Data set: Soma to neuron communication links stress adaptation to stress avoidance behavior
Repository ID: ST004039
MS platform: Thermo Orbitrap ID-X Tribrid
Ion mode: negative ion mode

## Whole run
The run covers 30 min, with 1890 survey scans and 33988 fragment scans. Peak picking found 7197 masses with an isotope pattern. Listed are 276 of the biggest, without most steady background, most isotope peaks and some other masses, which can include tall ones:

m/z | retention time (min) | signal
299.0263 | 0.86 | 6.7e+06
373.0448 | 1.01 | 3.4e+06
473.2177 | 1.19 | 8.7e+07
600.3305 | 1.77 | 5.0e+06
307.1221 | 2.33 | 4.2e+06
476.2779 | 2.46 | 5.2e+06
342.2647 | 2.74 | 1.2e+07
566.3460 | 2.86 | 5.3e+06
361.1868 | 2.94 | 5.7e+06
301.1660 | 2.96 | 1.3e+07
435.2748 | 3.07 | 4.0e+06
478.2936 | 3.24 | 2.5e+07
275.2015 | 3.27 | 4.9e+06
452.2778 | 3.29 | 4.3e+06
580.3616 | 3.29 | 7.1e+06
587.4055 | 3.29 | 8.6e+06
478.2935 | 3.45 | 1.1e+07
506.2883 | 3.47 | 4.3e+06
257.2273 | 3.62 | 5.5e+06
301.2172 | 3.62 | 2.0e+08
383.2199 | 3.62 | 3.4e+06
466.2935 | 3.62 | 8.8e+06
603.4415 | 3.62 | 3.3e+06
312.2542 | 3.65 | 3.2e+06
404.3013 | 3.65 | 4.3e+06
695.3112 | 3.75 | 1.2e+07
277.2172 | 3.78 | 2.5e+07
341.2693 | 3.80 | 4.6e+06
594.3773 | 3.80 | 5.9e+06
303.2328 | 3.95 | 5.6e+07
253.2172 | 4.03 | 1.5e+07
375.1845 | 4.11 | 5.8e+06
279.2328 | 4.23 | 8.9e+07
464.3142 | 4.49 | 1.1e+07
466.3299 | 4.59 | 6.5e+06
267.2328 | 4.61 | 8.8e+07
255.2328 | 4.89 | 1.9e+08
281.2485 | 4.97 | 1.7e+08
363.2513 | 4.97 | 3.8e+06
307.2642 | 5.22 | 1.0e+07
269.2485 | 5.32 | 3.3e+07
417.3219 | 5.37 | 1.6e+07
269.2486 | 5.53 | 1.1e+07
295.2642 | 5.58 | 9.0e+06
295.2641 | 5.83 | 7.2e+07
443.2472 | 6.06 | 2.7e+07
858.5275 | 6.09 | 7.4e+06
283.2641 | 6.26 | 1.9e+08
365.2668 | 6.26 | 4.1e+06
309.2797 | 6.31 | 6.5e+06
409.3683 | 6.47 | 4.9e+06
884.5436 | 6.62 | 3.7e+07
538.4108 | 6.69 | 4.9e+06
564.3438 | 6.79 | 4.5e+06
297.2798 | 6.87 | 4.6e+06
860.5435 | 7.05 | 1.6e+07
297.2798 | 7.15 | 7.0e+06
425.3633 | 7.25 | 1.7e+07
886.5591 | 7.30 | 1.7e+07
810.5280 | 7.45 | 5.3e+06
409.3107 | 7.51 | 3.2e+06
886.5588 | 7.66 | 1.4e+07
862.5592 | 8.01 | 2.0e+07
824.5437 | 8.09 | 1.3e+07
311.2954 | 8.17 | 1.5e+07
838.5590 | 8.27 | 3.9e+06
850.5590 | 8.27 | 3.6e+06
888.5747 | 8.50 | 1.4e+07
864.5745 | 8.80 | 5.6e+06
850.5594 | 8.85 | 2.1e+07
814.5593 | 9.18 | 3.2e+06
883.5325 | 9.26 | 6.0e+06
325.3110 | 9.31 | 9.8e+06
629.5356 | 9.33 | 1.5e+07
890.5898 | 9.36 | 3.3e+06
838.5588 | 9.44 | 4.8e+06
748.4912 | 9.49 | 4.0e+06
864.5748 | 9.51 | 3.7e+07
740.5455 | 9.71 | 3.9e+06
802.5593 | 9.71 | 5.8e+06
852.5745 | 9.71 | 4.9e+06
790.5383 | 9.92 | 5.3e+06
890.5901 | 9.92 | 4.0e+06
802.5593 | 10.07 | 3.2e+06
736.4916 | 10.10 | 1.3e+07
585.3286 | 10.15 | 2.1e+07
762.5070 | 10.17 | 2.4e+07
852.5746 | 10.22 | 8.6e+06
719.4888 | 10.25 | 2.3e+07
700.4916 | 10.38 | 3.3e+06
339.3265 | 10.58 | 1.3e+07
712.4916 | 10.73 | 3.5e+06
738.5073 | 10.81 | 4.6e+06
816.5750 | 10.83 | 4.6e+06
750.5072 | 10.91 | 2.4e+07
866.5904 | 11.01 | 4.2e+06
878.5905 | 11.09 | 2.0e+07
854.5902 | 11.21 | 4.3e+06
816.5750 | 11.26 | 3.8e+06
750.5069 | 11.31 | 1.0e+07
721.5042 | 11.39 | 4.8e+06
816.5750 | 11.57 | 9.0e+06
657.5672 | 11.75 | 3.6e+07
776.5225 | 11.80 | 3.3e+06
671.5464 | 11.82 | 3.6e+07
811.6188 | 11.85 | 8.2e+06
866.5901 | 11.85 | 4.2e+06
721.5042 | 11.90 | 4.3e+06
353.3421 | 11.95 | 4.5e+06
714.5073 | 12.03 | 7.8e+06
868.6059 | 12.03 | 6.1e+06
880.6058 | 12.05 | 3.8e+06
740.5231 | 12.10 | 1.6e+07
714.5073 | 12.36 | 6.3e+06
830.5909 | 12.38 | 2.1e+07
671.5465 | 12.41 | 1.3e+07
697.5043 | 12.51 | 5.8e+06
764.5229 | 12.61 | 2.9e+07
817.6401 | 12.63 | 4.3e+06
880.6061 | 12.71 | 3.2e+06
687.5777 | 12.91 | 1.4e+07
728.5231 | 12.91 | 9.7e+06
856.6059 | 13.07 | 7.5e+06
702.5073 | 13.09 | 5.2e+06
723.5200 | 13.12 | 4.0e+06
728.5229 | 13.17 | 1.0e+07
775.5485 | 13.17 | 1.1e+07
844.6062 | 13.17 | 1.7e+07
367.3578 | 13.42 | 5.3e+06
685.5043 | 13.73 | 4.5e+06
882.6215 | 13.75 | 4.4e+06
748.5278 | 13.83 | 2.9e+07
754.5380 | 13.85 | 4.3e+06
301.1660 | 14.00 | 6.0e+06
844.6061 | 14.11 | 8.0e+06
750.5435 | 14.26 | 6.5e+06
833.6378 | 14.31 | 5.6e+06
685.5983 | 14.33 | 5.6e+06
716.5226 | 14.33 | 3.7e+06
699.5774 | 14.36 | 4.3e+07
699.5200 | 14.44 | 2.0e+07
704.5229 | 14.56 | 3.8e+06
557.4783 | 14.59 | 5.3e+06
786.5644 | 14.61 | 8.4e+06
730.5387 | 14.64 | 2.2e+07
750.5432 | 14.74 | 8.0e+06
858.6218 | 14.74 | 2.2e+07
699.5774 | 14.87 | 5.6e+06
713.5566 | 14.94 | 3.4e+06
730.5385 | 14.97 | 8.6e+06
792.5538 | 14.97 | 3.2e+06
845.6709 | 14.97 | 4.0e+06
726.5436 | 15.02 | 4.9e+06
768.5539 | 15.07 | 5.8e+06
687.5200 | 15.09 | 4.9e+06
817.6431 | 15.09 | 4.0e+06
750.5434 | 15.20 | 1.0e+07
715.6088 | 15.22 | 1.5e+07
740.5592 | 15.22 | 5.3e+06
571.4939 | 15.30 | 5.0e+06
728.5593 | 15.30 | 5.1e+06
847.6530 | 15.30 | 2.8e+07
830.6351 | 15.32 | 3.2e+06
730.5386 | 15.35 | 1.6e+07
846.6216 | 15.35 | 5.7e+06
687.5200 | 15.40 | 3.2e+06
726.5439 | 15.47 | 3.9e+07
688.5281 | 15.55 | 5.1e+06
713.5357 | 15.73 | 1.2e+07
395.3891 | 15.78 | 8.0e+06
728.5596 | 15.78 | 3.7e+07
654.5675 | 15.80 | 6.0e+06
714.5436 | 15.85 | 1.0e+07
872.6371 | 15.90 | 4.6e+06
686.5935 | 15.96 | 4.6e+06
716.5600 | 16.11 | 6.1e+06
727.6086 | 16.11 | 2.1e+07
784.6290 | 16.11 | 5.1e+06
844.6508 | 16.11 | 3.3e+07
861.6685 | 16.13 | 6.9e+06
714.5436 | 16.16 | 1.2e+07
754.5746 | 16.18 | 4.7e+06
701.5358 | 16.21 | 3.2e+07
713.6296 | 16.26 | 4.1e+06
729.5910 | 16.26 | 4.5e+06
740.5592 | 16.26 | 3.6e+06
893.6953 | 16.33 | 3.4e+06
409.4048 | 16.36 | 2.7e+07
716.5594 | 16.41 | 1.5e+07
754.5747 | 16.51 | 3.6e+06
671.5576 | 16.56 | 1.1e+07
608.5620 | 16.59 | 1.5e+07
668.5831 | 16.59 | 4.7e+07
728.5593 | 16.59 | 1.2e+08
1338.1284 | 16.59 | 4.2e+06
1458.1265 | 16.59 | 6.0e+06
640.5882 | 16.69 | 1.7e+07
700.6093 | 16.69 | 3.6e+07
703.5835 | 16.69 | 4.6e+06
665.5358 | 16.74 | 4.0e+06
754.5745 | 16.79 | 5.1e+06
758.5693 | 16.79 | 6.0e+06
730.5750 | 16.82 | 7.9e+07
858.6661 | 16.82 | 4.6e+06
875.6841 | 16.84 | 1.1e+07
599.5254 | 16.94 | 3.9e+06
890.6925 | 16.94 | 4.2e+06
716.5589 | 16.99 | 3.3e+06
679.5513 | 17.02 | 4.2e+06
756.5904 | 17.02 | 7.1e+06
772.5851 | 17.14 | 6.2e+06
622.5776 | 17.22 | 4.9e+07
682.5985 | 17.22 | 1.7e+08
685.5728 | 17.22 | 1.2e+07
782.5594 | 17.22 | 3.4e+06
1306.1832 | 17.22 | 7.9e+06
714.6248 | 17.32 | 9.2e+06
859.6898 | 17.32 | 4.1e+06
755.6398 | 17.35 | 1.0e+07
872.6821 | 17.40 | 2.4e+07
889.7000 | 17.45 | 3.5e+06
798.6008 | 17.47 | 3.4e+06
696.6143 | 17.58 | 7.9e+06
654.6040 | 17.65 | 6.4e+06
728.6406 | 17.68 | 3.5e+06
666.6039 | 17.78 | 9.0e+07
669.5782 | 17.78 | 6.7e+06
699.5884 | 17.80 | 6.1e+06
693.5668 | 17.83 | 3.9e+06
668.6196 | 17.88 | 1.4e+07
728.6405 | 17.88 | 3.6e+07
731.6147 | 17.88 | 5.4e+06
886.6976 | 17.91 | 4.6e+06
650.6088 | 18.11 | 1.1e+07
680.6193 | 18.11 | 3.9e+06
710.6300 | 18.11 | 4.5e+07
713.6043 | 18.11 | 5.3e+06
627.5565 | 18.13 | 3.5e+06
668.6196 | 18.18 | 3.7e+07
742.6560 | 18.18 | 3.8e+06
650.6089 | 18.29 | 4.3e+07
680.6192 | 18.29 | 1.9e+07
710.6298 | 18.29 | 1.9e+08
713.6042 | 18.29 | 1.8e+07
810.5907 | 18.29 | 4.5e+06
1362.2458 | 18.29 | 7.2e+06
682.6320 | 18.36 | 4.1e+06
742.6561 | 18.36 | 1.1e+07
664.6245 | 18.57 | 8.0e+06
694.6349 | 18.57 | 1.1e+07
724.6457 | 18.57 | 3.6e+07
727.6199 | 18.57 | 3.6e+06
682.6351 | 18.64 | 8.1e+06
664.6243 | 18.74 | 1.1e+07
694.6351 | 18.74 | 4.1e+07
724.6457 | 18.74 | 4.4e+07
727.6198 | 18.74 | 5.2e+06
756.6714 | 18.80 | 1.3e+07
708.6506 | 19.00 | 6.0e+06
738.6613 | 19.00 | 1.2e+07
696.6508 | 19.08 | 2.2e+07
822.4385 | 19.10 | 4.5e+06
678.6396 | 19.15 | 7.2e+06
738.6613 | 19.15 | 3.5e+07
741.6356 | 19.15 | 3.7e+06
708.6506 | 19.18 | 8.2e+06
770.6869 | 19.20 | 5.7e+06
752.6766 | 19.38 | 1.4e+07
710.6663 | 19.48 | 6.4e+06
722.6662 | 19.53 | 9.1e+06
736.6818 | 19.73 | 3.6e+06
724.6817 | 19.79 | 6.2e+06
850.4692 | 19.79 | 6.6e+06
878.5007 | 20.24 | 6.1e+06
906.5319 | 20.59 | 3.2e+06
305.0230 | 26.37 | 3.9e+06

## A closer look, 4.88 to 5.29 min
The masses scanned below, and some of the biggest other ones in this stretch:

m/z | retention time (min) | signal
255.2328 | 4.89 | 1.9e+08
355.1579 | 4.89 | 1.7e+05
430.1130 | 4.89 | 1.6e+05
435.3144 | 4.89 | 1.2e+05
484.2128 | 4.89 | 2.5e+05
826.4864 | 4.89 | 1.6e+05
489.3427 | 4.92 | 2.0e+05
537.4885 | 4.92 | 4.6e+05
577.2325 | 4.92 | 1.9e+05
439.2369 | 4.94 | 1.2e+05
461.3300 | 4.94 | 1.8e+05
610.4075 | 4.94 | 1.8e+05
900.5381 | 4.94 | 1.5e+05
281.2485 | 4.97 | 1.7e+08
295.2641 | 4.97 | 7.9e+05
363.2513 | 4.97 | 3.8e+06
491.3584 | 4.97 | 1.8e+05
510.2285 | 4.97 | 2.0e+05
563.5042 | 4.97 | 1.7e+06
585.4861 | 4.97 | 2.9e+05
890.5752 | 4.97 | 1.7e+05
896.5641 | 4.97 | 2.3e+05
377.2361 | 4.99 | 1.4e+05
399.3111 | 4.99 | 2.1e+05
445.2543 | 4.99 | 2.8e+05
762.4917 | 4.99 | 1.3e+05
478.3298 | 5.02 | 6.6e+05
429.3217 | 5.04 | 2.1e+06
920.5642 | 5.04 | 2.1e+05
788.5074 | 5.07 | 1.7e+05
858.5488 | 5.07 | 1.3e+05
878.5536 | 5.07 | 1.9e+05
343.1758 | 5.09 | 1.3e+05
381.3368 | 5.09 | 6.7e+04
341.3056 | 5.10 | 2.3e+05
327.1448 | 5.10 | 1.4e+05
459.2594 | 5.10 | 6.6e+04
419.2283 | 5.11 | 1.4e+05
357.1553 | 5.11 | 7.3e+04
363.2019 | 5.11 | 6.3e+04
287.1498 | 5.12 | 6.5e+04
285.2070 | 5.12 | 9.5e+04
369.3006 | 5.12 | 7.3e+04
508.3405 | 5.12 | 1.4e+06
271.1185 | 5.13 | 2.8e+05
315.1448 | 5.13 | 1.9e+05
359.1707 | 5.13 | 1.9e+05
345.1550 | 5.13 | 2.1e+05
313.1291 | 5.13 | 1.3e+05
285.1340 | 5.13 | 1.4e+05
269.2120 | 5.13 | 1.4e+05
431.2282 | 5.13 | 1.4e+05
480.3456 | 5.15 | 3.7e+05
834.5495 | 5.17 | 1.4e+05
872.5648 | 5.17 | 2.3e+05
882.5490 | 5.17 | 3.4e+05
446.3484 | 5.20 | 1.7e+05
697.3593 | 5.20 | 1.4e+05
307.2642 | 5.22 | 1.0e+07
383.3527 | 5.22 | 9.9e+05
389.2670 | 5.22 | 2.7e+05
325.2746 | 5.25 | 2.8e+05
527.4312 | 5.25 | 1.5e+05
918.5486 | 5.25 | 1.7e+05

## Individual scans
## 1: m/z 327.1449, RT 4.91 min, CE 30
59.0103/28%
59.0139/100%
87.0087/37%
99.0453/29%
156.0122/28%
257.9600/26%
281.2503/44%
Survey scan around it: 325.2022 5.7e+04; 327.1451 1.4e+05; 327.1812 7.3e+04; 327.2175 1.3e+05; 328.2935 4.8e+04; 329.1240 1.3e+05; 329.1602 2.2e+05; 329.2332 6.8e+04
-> Ion formula probably C16H23O7-. A better scan would help confirm this. The spectrum may be mixed.
Peak formulas, by exact mass:
99.0453 C5H7O2-
87.0087 C3H3O3-
59.0139 C2H3O2-

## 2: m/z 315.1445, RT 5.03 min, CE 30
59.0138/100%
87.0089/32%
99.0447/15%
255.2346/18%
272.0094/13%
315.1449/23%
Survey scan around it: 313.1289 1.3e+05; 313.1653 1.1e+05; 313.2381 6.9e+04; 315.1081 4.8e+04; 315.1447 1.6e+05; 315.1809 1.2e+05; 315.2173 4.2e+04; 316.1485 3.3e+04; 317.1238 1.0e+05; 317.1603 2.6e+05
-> Ion formula probably C15H23O7-. A better scan would help confirm this. The spectrum may be mixed.
Peak formulas, by exact mass:
315.1449 C15H23O7- (precursor)
99.0447 C5H7O2-
87.0089 C3H3O3-
59.0138 C2H3O2-

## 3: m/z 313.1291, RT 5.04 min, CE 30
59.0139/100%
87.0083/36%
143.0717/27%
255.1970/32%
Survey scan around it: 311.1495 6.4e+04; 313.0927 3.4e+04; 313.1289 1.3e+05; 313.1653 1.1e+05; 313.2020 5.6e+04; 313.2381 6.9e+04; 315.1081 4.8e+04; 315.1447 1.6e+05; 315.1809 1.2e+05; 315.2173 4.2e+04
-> Ion formula probably C15H21O7-. A better scan would help confirm this. The spectrum may be mixed.
Peak formulas, by exact mass:
143.0717 C7H11O3-
87.0083 C3H3O3-
59.0139 C2H3O2-

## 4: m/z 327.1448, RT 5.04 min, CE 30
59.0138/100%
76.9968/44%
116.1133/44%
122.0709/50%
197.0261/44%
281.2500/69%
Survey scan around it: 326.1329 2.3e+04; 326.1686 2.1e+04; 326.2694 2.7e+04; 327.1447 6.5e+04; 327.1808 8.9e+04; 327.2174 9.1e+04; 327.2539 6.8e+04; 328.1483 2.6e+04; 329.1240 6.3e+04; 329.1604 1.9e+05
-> Ion formula probably C16H23O7-. A better scan would help confirm this. The spectrum may be mixed.

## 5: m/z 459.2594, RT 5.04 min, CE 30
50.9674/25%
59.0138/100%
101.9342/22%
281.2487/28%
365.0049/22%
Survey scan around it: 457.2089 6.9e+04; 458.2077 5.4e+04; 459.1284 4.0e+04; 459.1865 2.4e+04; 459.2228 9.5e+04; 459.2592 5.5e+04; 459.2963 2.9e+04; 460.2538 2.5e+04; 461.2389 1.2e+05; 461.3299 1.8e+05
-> Ion formula probably C23H39O9-. A better scan would help confirm this. The spectrum may be mixed.
Peak formulas, by exact mass:
281.2487 C18H33O2-
59.0138 C2H3O2-

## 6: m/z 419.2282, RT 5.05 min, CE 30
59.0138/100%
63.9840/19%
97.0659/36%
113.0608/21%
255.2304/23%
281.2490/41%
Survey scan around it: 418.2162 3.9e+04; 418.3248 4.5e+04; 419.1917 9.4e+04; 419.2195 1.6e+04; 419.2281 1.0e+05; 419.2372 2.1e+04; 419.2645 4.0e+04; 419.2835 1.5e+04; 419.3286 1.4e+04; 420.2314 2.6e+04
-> The ion is C20H35O9-. A better scan would help confirm this. The spectrum may be mixed.
Peak formulas, by exact mass:
113.0608 C6H9O2-
97.0659 C6H9O-
59.0138 C2H3O2-

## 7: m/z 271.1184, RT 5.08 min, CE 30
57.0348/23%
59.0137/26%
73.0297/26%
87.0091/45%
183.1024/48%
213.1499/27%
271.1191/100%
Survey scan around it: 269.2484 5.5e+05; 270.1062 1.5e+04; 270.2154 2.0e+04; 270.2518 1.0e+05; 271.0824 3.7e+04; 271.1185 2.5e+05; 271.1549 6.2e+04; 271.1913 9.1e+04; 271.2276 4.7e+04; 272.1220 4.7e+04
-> Ion formula probably C13H19O6-.
Peak formulas, by exact mass:
271.1191 C13H19O6- (precursor)
183.1024 C10H15O3- loss of C3H4O3
87.0091 C3H3O3-
73.0297 C3H5O2-
59.0137 C2H3O2-
57.0348 C3H5O-

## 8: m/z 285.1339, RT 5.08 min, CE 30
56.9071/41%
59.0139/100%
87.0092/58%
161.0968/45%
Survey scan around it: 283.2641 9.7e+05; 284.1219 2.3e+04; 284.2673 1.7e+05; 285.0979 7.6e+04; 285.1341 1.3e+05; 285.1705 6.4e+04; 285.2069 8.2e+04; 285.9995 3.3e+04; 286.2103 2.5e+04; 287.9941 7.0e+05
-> The ion is C14H21O6-.
Peak formulas, by exact mass:
161.0968 C11H13O-
87.0092 C3H3O3-
59.0139 C2H3O2-

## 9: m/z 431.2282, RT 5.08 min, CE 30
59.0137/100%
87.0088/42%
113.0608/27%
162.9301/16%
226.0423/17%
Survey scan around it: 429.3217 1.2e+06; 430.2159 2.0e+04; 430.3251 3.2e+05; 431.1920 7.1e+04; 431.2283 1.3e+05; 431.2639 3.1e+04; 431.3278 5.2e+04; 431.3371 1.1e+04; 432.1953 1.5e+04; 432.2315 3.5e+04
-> The ion is C21H35O9-.
Peak formulas, by exact mass:
113.0608 C6H9O2-
87.0088 C3H3O3-
59.0137 C2H3O2-

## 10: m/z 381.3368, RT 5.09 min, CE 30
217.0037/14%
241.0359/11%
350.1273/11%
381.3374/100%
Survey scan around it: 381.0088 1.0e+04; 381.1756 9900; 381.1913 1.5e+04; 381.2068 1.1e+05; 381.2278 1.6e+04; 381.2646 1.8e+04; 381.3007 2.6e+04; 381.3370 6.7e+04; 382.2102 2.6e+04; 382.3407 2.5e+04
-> Ion formula probably C24H45O3-. A better scan would help confirm this. The spectrum may be mixed.

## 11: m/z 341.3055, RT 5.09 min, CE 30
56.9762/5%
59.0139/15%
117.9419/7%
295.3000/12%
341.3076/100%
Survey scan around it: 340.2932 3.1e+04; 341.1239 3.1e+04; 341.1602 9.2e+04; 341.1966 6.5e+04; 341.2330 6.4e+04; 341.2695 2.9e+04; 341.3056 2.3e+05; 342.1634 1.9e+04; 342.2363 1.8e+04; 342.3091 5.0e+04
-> The ion is C21H41O3-.
Peak formulas, by exact mass:
341.3076 C21H41O3- (precursor)
295.3000 C20H39O- loss of CH2O2
59.0139 C2H3O2-

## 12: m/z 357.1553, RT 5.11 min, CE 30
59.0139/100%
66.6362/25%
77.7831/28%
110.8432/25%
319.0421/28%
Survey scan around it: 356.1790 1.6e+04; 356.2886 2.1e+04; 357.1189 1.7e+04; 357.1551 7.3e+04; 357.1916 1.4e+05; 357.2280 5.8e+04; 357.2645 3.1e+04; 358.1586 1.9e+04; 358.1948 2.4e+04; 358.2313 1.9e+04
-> Ion formula probably C17H25O8-. Some main peaks are unassigned, so the spectrum may be mixed. The spectrum may be mixed.

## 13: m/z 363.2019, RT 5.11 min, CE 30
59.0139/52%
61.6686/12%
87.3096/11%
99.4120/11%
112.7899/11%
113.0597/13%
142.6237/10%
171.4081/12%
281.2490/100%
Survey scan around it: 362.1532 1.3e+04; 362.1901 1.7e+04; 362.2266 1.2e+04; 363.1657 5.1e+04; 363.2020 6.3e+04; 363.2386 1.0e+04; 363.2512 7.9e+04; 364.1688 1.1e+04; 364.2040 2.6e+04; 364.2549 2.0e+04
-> The ion is C17H31O8-. A better scan would help confirm this. Some main peaks are unassigned, so the spectrum may be mixed. The spectrum may be mixed.

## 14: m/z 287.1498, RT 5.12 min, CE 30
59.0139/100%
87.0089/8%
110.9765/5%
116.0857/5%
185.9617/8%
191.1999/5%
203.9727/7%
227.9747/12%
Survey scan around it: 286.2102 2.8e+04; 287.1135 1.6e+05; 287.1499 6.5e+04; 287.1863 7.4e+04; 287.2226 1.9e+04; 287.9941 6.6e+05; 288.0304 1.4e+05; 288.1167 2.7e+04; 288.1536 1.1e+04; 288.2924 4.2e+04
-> Ion formula probably C14H23O6-. Possibly formed in the source. The spectrum may be mixed.
Peak formulas, by exact mass:
87.0089 C3H3O3-
59.0139 C2H3O2-

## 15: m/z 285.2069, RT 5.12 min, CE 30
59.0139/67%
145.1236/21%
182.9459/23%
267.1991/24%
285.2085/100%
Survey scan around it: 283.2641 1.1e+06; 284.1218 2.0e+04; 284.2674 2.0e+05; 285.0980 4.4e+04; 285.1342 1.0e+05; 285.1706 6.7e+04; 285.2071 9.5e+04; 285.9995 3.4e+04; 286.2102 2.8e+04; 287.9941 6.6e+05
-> Ion C16H29O4-, likely [M-H]- of C16H30O4; structure open. The spectrum may be mixed.
Peak formulas, by exact mass:
285.2085 C16H29O4- (precursor)
145.1236 C8H17O2-
59.0139 C2H3O2-

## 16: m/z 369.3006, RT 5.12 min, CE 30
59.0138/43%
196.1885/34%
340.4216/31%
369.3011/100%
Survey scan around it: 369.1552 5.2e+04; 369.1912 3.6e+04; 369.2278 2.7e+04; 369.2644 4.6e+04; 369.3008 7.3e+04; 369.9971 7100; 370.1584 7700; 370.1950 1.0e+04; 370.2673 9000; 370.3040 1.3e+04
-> The ion is C22H41O4-. The spectrum may be mixed.

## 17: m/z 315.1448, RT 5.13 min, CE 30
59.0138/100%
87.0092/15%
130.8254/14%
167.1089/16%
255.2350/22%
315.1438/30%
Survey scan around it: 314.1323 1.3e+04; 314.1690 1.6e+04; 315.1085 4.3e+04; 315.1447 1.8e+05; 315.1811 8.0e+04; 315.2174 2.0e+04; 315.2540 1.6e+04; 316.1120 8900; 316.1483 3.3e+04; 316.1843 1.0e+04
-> Ion formula probably C15H23O7-. A better scan would help confirm this.
Peak formulas, by exact mass:
315.1438 C15H23O7- (precursor)
87.0092 C3H3O3-
59.0138 C2H3O2-

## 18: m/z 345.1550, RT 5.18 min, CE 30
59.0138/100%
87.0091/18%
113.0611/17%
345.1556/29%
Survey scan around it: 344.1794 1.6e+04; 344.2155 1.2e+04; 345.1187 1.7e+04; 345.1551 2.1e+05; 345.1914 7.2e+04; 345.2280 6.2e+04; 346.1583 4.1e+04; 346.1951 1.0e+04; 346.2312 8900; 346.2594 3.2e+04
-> The ion is C16H25O8-.
Peak formulas, by exact mass:
345.1556 C16H25O8- (precursor)
113.0611 C6H9O2-
87.0091 C3H3O3-
59.0138 C2H3O2-

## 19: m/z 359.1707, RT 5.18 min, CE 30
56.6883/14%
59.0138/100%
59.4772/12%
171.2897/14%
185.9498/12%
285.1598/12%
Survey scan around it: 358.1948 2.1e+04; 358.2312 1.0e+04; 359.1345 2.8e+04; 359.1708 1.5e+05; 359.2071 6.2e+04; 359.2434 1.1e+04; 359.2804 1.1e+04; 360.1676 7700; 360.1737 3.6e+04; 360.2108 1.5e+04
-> Ion formula probably C17H27O8-.
Peak formulas, by exact mass:
59.0138 C2H3O2-

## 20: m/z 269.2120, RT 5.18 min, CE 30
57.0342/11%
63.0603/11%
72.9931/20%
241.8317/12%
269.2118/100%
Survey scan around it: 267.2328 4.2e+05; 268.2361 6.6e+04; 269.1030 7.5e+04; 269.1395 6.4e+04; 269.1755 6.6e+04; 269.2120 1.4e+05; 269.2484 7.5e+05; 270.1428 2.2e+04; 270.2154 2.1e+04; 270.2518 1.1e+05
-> The ion is C16H29O3-.
Peak formulas, by exact mass:
269.2118 C16H29O3- (precursor)
72.9931 C2HO3-
57.0342 C3H5O-

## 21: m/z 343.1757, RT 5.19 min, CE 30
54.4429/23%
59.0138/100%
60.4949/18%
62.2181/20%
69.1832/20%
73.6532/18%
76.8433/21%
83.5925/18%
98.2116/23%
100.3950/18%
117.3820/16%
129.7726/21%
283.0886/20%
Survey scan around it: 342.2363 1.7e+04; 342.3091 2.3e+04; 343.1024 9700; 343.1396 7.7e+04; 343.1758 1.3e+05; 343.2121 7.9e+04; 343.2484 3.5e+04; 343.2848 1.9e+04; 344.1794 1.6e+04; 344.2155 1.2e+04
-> The ion is C17H27O7-. A better scan would help confirm this. Some main peaks are unassigned, so the spectrum may be mixed. The spectrum may be mixed.

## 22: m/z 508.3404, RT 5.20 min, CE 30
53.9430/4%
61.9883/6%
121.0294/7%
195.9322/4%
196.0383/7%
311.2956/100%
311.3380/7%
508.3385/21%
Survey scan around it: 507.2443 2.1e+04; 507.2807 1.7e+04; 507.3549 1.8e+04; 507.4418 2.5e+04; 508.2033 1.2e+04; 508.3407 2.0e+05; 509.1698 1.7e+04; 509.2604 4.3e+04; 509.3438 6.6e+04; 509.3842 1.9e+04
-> Level 3: LPE 20:0 | C25H52NO7P | [M-H]-.
Peak formulas, by exact mass:
508.3385 C25H51NO7P- (precursor)
311.2956 C20H39O2-
196.0383 C5H11NO5P-
121.0294 C7H5O2-

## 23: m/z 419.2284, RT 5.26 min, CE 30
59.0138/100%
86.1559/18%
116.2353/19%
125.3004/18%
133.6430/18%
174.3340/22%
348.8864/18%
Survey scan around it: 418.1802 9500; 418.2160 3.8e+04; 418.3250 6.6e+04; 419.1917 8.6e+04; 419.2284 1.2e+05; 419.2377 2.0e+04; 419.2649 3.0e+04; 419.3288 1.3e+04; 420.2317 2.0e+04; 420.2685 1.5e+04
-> The ion is C20H35O9-. A better scan would help confirm this. Some main peaks are unassigned, so the spectrum may be mixed. The spectrum may be mixed.

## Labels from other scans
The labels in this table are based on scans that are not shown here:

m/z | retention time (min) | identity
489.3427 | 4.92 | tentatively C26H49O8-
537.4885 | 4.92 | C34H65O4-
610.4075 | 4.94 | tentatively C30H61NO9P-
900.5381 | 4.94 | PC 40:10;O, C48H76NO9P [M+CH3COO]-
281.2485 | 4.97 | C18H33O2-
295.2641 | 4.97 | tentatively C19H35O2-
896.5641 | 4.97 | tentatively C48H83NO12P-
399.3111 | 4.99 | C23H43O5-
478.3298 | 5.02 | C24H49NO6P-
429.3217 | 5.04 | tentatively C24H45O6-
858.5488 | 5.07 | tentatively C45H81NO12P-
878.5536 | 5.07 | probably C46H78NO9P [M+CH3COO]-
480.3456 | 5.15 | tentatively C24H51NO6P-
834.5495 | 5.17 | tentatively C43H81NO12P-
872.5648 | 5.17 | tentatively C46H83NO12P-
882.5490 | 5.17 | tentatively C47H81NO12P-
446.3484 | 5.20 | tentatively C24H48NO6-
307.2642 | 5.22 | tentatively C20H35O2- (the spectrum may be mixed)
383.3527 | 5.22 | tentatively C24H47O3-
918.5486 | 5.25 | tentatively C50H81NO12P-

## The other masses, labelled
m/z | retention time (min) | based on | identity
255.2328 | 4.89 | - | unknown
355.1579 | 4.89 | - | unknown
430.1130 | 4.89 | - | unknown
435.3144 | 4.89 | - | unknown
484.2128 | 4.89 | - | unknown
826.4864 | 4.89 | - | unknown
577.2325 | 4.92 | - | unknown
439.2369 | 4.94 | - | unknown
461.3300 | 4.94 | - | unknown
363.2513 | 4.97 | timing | probably [M-H+CH3COONa]- of the molecule that gives 281.2485 (C18H34O2)
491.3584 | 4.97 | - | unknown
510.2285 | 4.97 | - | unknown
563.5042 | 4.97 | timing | probably [2M-H]- of the molecule that gives 281.2485 (C18H34O2)
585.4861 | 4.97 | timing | probably [2M+Na-2H]- of the molecule that gives 281.2485 (C18H34O2)
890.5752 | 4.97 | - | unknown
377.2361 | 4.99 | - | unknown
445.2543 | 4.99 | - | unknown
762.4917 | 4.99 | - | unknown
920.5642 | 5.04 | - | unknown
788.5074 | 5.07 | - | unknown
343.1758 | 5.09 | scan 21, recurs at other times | probably C17H27O7- (the spectrum may be mixed) (perhaps background, or a peak's tail)
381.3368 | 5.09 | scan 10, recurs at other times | tentatively C24H45O3- (the spectrum may be mixed) (perhaps background, or a peak's tail)
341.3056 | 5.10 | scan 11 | C21H41O3-
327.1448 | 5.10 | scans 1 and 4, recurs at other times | tentatively C16H23O7- (the spectrum may be mixed) (perhaps background, or a peak's tail)
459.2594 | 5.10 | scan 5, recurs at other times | tentatively C23H39O9- (the spectrum may be mixed) (perhaps background, or a peak's tail)
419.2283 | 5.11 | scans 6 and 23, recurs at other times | probably C20H35O9- (the spectrum may be mixed) (perhaps background, or a peak's tail)
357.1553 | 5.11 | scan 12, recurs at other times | tentatively C17H25O8- (the spectrum may be mixed) (perhaps background, or a peak's tail)
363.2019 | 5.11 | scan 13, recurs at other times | probably C17H31O8- (the spectrum may be mixed) (perhaps background, or a peak's tail)
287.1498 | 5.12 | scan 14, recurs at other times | tentatively C14H23O6- (the spectrum may be mixed) (perhaps background, or a peak's tail)
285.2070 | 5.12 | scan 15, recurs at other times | probably C16H30O4 [M-H]- (the spectrum may be mixed) (perhaps background, or a peak's tail)
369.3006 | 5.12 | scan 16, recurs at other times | probably C22H41O4- (the spectrum may be mixed) (perhaps background, or a peak's tail)
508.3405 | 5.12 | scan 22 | LPE 20:0, C25H52NO7P [M-H]-
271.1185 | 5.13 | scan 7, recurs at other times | tentatively C13H19O6- (perhaps background, or a peak's tail)
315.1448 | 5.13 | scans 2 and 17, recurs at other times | tentatively C15H23O7- (the spectrum may be mixed) (perhaps background, or a peak's tail)
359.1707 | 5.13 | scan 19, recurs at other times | tentatively C17H27O8- (perhaps background, or a peak's tail)
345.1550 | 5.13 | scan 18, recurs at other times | C16H25O8- (perhaps background, or a peak's tail)
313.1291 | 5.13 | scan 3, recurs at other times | tentatively C15H21O7- (the spectrum may be mixed) (perhaps background, or a peak's tail)
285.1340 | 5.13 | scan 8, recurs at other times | C14H21O6- (perhaps background, or a peak's tail)
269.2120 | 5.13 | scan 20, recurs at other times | C16H29O3- (perhaps background, or a peak's tail)
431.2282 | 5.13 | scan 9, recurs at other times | C21H35O9- (perhaps background, or a peak's tail)
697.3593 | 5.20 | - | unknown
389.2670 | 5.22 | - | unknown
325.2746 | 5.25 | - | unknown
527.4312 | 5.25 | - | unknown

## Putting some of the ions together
- At 4.97 min, 4 masses probably come from one molecule, C18H34O2: 281.2485 [M-H]-, 363.2513 [M-H+CH3COONa]-, 563.5042 [2M-H]- and 585.4861 [2M+Na-2H]-.